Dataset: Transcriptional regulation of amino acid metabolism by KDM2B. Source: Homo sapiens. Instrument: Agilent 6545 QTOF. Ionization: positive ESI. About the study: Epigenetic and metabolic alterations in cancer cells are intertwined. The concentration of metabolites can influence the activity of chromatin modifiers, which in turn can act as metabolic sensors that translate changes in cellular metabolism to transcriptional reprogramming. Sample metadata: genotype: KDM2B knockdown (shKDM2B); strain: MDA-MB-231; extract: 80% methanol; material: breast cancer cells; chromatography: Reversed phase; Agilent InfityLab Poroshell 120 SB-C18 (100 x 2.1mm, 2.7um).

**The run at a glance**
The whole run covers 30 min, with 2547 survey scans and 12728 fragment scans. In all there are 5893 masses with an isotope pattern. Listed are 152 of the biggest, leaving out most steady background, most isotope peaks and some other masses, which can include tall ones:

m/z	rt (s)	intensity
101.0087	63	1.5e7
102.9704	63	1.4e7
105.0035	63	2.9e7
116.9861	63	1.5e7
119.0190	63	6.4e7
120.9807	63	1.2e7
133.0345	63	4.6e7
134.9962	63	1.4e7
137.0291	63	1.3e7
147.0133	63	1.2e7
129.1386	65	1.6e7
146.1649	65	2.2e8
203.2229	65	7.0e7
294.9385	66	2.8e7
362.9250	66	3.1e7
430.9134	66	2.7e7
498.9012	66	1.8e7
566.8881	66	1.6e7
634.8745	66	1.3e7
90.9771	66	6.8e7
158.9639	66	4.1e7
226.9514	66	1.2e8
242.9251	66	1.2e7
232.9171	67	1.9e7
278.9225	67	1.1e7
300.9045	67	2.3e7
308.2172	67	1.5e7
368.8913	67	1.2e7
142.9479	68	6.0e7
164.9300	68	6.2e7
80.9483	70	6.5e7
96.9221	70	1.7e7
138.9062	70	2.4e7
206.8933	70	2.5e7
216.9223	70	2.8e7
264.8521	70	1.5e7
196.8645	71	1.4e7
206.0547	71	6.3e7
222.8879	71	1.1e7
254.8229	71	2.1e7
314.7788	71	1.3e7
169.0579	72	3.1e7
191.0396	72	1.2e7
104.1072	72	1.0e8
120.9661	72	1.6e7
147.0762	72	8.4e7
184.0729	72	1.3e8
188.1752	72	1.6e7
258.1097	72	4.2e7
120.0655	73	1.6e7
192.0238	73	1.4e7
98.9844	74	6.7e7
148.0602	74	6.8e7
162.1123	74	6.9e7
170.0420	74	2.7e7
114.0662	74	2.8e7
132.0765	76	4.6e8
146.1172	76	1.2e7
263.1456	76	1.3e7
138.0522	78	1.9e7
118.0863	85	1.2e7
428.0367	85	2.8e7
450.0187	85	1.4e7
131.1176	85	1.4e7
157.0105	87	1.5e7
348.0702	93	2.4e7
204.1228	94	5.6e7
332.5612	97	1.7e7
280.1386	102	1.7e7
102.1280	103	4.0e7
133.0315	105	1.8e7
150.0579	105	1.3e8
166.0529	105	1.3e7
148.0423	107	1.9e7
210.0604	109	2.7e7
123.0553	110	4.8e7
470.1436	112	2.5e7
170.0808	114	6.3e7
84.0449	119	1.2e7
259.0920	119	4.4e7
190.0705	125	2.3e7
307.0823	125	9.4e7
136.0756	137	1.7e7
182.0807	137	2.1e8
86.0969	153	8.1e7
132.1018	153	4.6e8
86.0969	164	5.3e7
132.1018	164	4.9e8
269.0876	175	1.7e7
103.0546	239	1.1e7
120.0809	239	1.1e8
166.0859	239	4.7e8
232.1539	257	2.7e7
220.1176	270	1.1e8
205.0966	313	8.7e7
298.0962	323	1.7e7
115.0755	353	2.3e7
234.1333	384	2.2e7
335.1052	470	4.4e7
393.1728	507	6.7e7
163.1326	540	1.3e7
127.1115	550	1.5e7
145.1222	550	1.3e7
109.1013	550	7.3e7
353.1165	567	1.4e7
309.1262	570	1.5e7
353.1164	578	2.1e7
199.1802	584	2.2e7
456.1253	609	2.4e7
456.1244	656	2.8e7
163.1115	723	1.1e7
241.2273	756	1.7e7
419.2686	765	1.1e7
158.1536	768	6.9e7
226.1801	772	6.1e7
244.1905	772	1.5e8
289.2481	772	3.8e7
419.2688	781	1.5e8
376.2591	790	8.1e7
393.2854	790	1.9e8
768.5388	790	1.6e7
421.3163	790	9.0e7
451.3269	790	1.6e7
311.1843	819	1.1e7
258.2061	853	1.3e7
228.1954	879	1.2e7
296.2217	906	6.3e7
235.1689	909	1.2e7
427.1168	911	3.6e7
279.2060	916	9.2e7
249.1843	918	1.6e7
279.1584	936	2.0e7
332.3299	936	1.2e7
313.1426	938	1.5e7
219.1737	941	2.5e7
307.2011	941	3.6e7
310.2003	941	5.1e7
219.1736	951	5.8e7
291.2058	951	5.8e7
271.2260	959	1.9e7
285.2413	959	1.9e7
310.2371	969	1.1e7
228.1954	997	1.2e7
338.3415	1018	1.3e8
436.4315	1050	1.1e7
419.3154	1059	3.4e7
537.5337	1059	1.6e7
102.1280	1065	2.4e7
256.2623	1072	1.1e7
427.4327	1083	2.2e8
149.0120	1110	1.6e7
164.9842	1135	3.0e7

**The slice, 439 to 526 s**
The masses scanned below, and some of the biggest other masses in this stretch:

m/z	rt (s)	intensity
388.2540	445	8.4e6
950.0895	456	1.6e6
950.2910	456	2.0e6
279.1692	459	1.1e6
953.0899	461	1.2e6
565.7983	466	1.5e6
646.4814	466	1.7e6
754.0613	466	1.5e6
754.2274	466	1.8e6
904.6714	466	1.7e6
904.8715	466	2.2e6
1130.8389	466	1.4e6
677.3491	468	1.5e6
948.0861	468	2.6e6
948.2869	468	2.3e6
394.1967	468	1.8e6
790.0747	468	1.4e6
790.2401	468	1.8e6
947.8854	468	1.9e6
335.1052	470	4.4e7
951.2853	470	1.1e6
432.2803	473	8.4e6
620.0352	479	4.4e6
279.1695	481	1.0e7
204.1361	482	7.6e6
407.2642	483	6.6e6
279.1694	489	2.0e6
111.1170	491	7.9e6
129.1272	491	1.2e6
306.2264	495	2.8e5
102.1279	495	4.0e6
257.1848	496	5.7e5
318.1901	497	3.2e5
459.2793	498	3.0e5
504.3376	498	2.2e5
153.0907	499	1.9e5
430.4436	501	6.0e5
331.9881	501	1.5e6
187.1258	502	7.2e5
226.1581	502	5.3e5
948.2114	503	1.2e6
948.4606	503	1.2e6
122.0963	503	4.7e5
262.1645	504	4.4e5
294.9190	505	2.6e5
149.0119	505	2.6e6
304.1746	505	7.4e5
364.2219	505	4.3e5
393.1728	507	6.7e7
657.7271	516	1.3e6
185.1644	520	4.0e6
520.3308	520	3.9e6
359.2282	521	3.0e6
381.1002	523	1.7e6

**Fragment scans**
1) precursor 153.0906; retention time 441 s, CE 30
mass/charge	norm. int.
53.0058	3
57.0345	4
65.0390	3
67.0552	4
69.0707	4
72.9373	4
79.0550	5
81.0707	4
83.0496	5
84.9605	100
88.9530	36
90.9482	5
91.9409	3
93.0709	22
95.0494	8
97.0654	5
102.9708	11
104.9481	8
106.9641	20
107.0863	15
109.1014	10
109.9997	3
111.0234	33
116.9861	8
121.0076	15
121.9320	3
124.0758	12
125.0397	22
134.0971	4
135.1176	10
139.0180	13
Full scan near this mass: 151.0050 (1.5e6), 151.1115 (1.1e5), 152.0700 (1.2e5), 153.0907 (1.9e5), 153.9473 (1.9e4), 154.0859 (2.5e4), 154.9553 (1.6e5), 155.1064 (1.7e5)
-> Likely formula C9H12O2 ([M+H]+, ion C9H13O2+). Much of the strong signal is not assigned to this ion.

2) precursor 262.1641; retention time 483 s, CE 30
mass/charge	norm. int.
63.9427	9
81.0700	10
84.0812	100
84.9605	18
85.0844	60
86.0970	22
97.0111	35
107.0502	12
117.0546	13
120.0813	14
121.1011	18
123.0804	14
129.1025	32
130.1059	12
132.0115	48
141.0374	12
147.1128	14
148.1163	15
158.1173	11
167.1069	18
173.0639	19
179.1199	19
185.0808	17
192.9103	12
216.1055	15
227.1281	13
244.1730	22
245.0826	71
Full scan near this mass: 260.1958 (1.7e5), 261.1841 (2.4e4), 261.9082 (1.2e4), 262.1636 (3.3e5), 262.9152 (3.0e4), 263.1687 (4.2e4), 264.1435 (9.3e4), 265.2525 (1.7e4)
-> Best ion formula, uncertain: C12H24NO5+. Much of the strong signal is not assigned to this ion.

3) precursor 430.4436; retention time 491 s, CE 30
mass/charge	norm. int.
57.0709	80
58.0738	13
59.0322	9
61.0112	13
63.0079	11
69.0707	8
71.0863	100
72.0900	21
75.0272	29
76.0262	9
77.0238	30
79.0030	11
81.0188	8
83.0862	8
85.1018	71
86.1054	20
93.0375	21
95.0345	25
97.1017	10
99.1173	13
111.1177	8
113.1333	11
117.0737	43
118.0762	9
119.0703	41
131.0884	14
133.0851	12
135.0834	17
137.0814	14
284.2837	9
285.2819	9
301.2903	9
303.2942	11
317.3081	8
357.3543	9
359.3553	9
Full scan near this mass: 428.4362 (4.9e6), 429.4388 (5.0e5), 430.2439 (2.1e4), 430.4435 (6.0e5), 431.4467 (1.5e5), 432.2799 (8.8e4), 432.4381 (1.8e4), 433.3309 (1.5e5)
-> Fragments with one fitting formula: 137.0814 C5H13O4+, 119.0703 C5H11O3+, 113.1333 C8H17+, 111.1177 C8H15+, 99.1173 C7H15+, 97.1017 C7H13+, 85.1018 C6H13+, 83.0862 C6H11+, 77.0238 C2H5O3+, 71.0863 C5H11+. No confident formula. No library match.

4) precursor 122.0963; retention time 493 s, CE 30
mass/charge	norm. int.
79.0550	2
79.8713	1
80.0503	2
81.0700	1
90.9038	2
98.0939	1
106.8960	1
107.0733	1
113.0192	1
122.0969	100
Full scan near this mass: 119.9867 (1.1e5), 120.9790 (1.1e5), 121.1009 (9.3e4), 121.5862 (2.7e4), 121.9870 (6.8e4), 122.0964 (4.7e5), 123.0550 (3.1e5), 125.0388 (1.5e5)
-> Composition C8H12N+; not identified further.
Peak assignments: 79.0550 C6H7+ loss of C2H5N | 80.0503 C5H6N+ loss of C3H6 | 81.0700 C6H9+ loss of C2H3N | 107.0733 C7H9N+• | 122.0969 precursor

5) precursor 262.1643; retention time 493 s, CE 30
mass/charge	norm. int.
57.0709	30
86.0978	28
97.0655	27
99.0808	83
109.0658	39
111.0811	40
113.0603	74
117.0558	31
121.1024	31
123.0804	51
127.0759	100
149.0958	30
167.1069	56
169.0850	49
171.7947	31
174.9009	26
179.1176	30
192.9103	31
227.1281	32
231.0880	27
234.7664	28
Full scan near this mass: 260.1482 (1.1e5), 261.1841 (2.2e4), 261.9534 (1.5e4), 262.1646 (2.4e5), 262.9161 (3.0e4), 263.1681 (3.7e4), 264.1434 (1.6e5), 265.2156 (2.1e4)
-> Likely formula C12H20O5 ([M+NH4]+, ion C12H24NO5+).
Peak assignments: 57.0709 C4H9+ | 97.0655 C6H9O+ | 99.0808 C6H11O+ | 109.0658 C7H9O+ | 111.0811 C7H11O+ | 113.0603 C6H9O2+ | 117.0558 C5H9O3+ | 121.1024 C9H13+ | 123.0804 C8H11O+ | 127.0759 C7H11O2+ | 149.0958 C10H13O+ | 167.1069 C10H15O2+ | 227.1281 C12H19O4+ loss of H2O + NH3

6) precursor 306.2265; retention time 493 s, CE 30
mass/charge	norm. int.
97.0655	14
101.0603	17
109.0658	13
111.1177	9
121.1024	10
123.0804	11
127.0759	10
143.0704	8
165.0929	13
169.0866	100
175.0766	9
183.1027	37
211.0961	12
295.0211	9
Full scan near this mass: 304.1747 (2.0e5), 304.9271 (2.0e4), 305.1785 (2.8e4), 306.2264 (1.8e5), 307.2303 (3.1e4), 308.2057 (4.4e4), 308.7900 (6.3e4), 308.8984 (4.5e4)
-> Candidate ion formulas, none certain: C15H32NO5+, score 0.57. Under C15H32NO5+: assigned product ions: 143.0704 C7H11O3+, 127.0759 C7H11O2+, 123.0804 C8H11O+, 121.1024 C9H13+, 111.1177 C8H15+, 109.0658 C7H9O+, 101.0603 C5H9O2+, 97.0655 C6H9O+. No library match.

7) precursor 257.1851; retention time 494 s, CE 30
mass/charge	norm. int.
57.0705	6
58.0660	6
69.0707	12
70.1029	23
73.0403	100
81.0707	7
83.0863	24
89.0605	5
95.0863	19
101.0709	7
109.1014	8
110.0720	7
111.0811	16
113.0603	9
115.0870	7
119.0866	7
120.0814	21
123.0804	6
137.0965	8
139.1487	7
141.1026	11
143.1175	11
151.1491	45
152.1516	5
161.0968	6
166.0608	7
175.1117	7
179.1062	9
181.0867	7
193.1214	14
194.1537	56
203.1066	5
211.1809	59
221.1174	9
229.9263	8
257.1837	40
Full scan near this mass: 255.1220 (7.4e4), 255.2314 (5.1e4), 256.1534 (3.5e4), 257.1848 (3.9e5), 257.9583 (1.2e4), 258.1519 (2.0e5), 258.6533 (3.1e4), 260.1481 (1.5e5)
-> Likely formula C13H24N2O3 ([M+H]+, ion C13H25N2O3+).
Peak assignments: 57.0705 C4H9+ | 58.0660 C3H8N+ | 69.0707 C5H9+ | 73.0403 C2H5N2O+ | 81.0707 C6H9+ | 83.0863 C6H11+ | 95.0863 C7H11+ | 101.0709 C4H9N2O+ | 109.1014 C8H13+ | 111.0811 C7H11O+ | 113.0603 C6H9O2+ | 115.0870 C5H11N2O+ | 119.0866 C9H11+ | 120.0814 C8H10N+ | 123.0804 C8H11O+ | 137.0965 C9H13O+ | 139.1487 C10H19+ | 141.1026 C7H13N2O+ | 143.1175 C7H15N2O+ | 151.1491 C11H19+ | 161.0968 C11H13O+ | 175.1117 C12H15O+ | 194.1537 C12H20NO+ loss of CH5NO2 | 211.1809 C12H23N2O+ loss of CH2O2

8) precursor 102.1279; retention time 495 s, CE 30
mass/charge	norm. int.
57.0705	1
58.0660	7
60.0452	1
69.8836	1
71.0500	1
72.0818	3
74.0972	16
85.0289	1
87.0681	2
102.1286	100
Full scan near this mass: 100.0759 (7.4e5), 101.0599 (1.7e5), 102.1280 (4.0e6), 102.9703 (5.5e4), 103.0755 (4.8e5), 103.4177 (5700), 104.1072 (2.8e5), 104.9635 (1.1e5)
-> Likely Triethylamine, CCN(CC)CC (C6H15N, [M+H]+).
Peak assignments: 57.0705 C4H9+ loss of C2H7N | 58.0660 C3H8N+ loss of C3H8 | 72.0818 C4H10N+ loss of C2H6 | 74.0972 C4H12N+ loss of C2H4 | 102.1286 precursor
Structure candidates for C6H15N [M+H]+, most likely first: Triethylamine, CCN(CC)CC (0.75) | none of these (0.25)

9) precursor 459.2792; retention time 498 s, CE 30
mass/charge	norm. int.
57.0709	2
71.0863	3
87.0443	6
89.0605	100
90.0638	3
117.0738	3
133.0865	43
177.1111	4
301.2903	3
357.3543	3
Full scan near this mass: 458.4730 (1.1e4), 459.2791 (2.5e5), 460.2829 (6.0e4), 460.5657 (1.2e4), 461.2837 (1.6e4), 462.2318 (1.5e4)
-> Likely decaethylene glycol, OCCOCCOCCOCCOCCOCCOCCOCCOCCOCCO (C20H42O11, [M+H]+). Class: Organooxygen compounds.
Peak assignments: 87.0443 C4H7O2+ | 89.0605 C4H9O2+ | 133.0865 C6H13O3+
Structure candidates for C20H42O11 [M+H]+, most likely first: decaethylene glycol, OCCOCCOCCOCCOCCOCCOCCOCCOCCOCCO (0.90) | none of these (0.10)

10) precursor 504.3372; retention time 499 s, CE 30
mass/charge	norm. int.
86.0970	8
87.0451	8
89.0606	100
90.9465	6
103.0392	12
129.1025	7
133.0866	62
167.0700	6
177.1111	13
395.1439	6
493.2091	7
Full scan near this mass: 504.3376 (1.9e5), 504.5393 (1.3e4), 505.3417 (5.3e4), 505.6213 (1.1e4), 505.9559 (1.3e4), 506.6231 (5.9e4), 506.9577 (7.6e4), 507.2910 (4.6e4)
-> Tentatively CCOCCOCCOCCOCCOCCOCCOCCOCCOCCOCCO (C22H46O11, [M+NH4]+). Class: Organooxygen compounds.
Peak assignments: 87.0451 C4H7O2+ | 89.0606 C4H9O2+ | 103.0392 C4H7O3+ | 133.0866 C6H13O3+ | 167.0700 C9H11O3+
Structure candidates for C22H46O11 [M+NH4]+, most likely first: CCOCCOCCOCCOCCOCCOCCOCCOCCOCCOCCO (0.61) | OCCOCCOCCOCCOCCCCOCCOCCOCCOCCOCCO (0.03) | none of these (0.36)

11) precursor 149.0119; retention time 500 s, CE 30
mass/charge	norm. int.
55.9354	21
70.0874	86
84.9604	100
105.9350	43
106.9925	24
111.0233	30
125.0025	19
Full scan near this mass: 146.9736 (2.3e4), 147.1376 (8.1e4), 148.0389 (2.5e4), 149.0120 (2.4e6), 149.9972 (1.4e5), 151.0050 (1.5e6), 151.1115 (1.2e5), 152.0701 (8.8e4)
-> Likely inorganic or metal-containing ion.

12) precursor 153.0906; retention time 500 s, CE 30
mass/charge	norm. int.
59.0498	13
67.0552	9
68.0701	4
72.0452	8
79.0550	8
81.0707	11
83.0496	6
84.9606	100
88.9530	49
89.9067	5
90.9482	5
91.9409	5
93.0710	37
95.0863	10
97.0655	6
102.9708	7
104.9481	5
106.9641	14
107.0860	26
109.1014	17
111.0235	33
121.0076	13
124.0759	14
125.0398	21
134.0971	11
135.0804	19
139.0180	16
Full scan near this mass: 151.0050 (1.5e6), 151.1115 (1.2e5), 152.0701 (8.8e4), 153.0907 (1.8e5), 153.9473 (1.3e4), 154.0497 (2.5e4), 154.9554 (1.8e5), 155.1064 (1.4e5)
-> Likely formula C9H12O2 ([M+H]+, ion C9H13O2+). Much of the strong signal is not assigned to this ion.

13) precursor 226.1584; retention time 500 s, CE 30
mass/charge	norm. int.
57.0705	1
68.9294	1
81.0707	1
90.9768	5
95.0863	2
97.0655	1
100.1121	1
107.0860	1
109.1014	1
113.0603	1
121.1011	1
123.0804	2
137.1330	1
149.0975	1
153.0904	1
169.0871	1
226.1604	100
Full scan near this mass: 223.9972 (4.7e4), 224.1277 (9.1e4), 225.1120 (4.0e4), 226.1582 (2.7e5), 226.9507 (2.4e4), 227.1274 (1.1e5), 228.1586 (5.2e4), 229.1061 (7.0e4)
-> Best ion formula, uncertain: C16H20N+.

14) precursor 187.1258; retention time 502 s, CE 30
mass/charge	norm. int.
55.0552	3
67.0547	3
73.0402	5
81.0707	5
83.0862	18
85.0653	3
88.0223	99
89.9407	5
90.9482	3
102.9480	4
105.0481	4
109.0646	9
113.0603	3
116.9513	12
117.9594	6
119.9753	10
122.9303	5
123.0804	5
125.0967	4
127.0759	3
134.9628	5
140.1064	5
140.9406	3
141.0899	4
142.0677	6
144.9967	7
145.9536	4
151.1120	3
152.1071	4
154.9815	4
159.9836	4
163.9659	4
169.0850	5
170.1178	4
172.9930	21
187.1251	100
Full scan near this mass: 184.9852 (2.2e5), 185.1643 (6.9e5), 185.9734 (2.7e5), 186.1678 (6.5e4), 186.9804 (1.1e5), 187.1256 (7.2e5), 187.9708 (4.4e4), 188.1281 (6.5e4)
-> Fragments with one fitting formula: 83.0862 C6H11+. No confident formula. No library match.

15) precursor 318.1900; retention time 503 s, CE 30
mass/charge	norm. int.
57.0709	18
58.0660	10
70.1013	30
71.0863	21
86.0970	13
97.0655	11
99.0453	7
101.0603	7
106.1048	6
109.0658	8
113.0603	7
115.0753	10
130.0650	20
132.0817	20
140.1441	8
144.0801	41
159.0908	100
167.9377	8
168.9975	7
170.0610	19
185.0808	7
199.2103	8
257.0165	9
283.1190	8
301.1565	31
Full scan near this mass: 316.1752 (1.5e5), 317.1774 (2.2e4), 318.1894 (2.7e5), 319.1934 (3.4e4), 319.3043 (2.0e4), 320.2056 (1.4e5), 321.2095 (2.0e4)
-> Best ion formula, uncertain: C15H28NO6+. This scan alone may not settle the call.

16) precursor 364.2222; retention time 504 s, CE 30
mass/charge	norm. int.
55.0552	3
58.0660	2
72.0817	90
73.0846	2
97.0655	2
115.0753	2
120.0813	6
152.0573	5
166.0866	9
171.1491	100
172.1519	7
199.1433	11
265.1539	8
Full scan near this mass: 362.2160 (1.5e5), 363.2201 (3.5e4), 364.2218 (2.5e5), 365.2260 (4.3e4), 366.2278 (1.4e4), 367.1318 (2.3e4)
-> Likely Val-Val-Phe, CC(C)C(N)C(=O)NC(C(=O)NC(Cc1ccccc1)C(=O)O)C(C)C or a close isomer (C19H29N3O4, [M+H]+).
Peak assignments: 72.0817 C4H10N+ | 120.0813 C8H10N+ | 166.0866 C9H12NO2+ | 171.1491 C9H19N2O+

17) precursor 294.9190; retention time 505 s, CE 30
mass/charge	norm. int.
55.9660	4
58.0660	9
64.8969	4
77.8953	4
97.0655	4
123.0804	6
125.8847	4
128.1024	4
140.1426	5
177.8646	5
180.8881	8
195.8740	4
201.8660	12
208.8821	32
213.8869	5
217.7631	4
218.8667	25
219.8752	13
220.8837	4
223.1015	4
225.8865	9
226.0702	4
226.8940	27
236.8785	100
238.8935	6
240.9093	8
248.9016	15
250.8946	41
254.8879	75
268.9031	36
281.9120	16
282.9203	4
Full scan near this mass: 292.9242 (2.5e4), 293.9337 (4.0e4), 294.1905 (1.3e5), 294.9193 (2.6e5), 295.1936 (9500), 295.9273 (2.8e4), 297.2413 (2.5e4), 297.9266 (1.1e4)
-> Likely inorganic or metal-containing ion.

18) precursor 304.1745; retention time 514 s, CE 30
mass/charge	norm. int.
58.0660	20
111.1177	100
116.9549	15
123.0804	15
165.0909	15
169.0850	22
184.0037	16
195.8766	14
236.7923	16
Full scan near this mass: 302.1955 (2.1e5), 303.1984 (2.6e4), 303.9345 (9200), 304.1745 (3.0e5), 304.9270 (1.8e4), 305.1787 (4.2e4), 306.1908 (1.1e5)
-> Best ion formula, uncertain: C14H26NO6+.
Peak assignments: 58.0660 C3H8N+ | 111.1177 C8H15+ | 123.0804 C8H11O+ | 165.0909 C10H13O2+

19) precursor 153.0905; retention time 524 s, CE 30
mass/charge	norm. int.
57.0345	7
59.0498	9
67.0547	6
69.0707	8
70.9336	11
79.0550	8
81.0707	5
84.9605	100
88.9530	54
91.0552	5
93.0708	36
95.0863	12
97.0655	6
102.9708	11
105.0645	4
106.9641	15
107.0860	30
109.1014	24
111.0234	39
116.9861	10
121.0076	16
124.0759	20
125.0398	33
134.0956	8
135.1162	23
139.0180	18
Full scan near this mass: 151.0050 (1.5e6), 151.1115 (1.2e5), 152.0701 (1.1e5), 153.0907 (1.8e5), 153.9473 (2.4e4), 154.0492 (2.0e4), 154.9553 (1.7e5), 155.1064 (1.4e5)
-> Likely formula C9H12O2 ([M+H]+, ion C9H13O2+). Much of the strong signal is not assigned to this ion.

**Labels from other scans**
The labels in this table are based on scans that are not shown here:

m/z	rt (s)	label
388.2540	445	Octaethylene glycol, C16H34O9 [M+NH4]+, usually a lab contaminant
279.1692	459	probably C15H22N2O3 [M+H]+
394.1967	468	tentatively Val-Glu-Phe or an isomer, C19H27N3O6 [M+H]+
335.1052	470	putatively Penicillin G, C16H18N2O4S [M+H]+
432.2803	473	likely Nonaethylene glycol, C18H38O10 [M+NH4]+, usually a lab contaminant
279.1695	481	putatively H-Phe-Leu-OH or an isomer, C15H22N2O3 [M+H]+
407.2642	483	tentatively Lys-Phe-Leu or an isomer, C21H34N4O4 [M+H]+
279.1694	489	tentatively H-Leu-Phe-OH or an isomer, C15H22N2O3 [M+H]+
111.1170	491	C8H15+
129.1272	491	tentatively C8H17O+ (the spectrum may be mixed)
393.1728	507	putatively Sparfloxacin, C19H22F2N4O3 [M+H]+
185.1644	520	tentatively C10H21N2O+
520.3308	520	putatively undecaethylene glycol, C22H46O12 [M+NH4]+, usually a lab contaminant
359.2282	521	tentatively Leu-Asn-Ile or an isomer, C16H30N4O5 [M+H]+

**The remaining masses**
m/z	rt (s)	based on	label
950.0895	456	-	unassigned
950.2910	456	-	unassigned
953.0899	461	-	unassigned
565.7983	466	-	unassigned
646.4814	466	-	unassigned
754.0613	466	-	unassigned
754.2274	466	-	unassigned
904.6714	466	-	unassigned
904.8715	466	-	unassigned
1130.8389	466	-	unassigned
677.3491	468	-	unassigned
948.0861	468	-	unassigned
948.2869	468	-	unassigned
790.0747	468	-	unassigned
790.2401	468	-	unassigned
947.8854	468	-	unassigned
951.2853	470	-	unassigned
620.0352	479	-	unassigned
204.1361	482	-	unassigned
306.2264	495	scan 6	unassigned
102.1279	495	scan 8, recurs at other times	likely Triethylamine, C6H15N [M+H]+, usually a lab contaminant (perhaps background, or a peak's tail)
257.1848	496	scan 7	probably C13H24N2O3 [M+H]+
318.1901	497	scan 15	tentatively C15H28NO6+
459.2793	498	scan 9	likely decaethylene glycol, C20H42O11 [M+H]+, usually a lab contaminant
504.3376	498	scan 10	tentatively CCOCCOCCOCCOCCOCCOCCOCCOCCOCCOCCO, C22H46O11 [M+NH4]+, usually a lab contaminant
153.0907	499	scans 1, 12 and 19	probably C9H12O2 [M+H]+ (the spectrum may be mixed)
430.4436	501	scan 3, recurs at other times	unassigned (perhaps background, or a peak's tail)
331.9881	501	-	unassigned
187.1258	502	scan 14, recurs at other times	unassigned (perhaps background, or a peak's tail)
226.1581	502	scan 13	tentatively C16H20N+
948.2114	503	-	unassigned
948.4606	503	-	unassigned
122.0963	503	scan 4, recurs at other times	C8H12N+ (perhaps background, or a peak's tail)
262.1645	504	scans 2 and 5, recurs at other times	probably C12H20O5 [M+NH4]+ (perhaps background, or a peak's tail)
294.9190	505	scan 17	probably an inorganic or metal-containing ion
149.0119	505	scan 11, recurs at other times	probably an inorganic or metal-containing ion (perhaps background, or a peak's tail)
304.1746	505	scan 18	tentatively C14H26NO6+
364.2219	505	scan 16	likely Val-Val-Phe or an isomer, C19H29N3O4 [M+H]+
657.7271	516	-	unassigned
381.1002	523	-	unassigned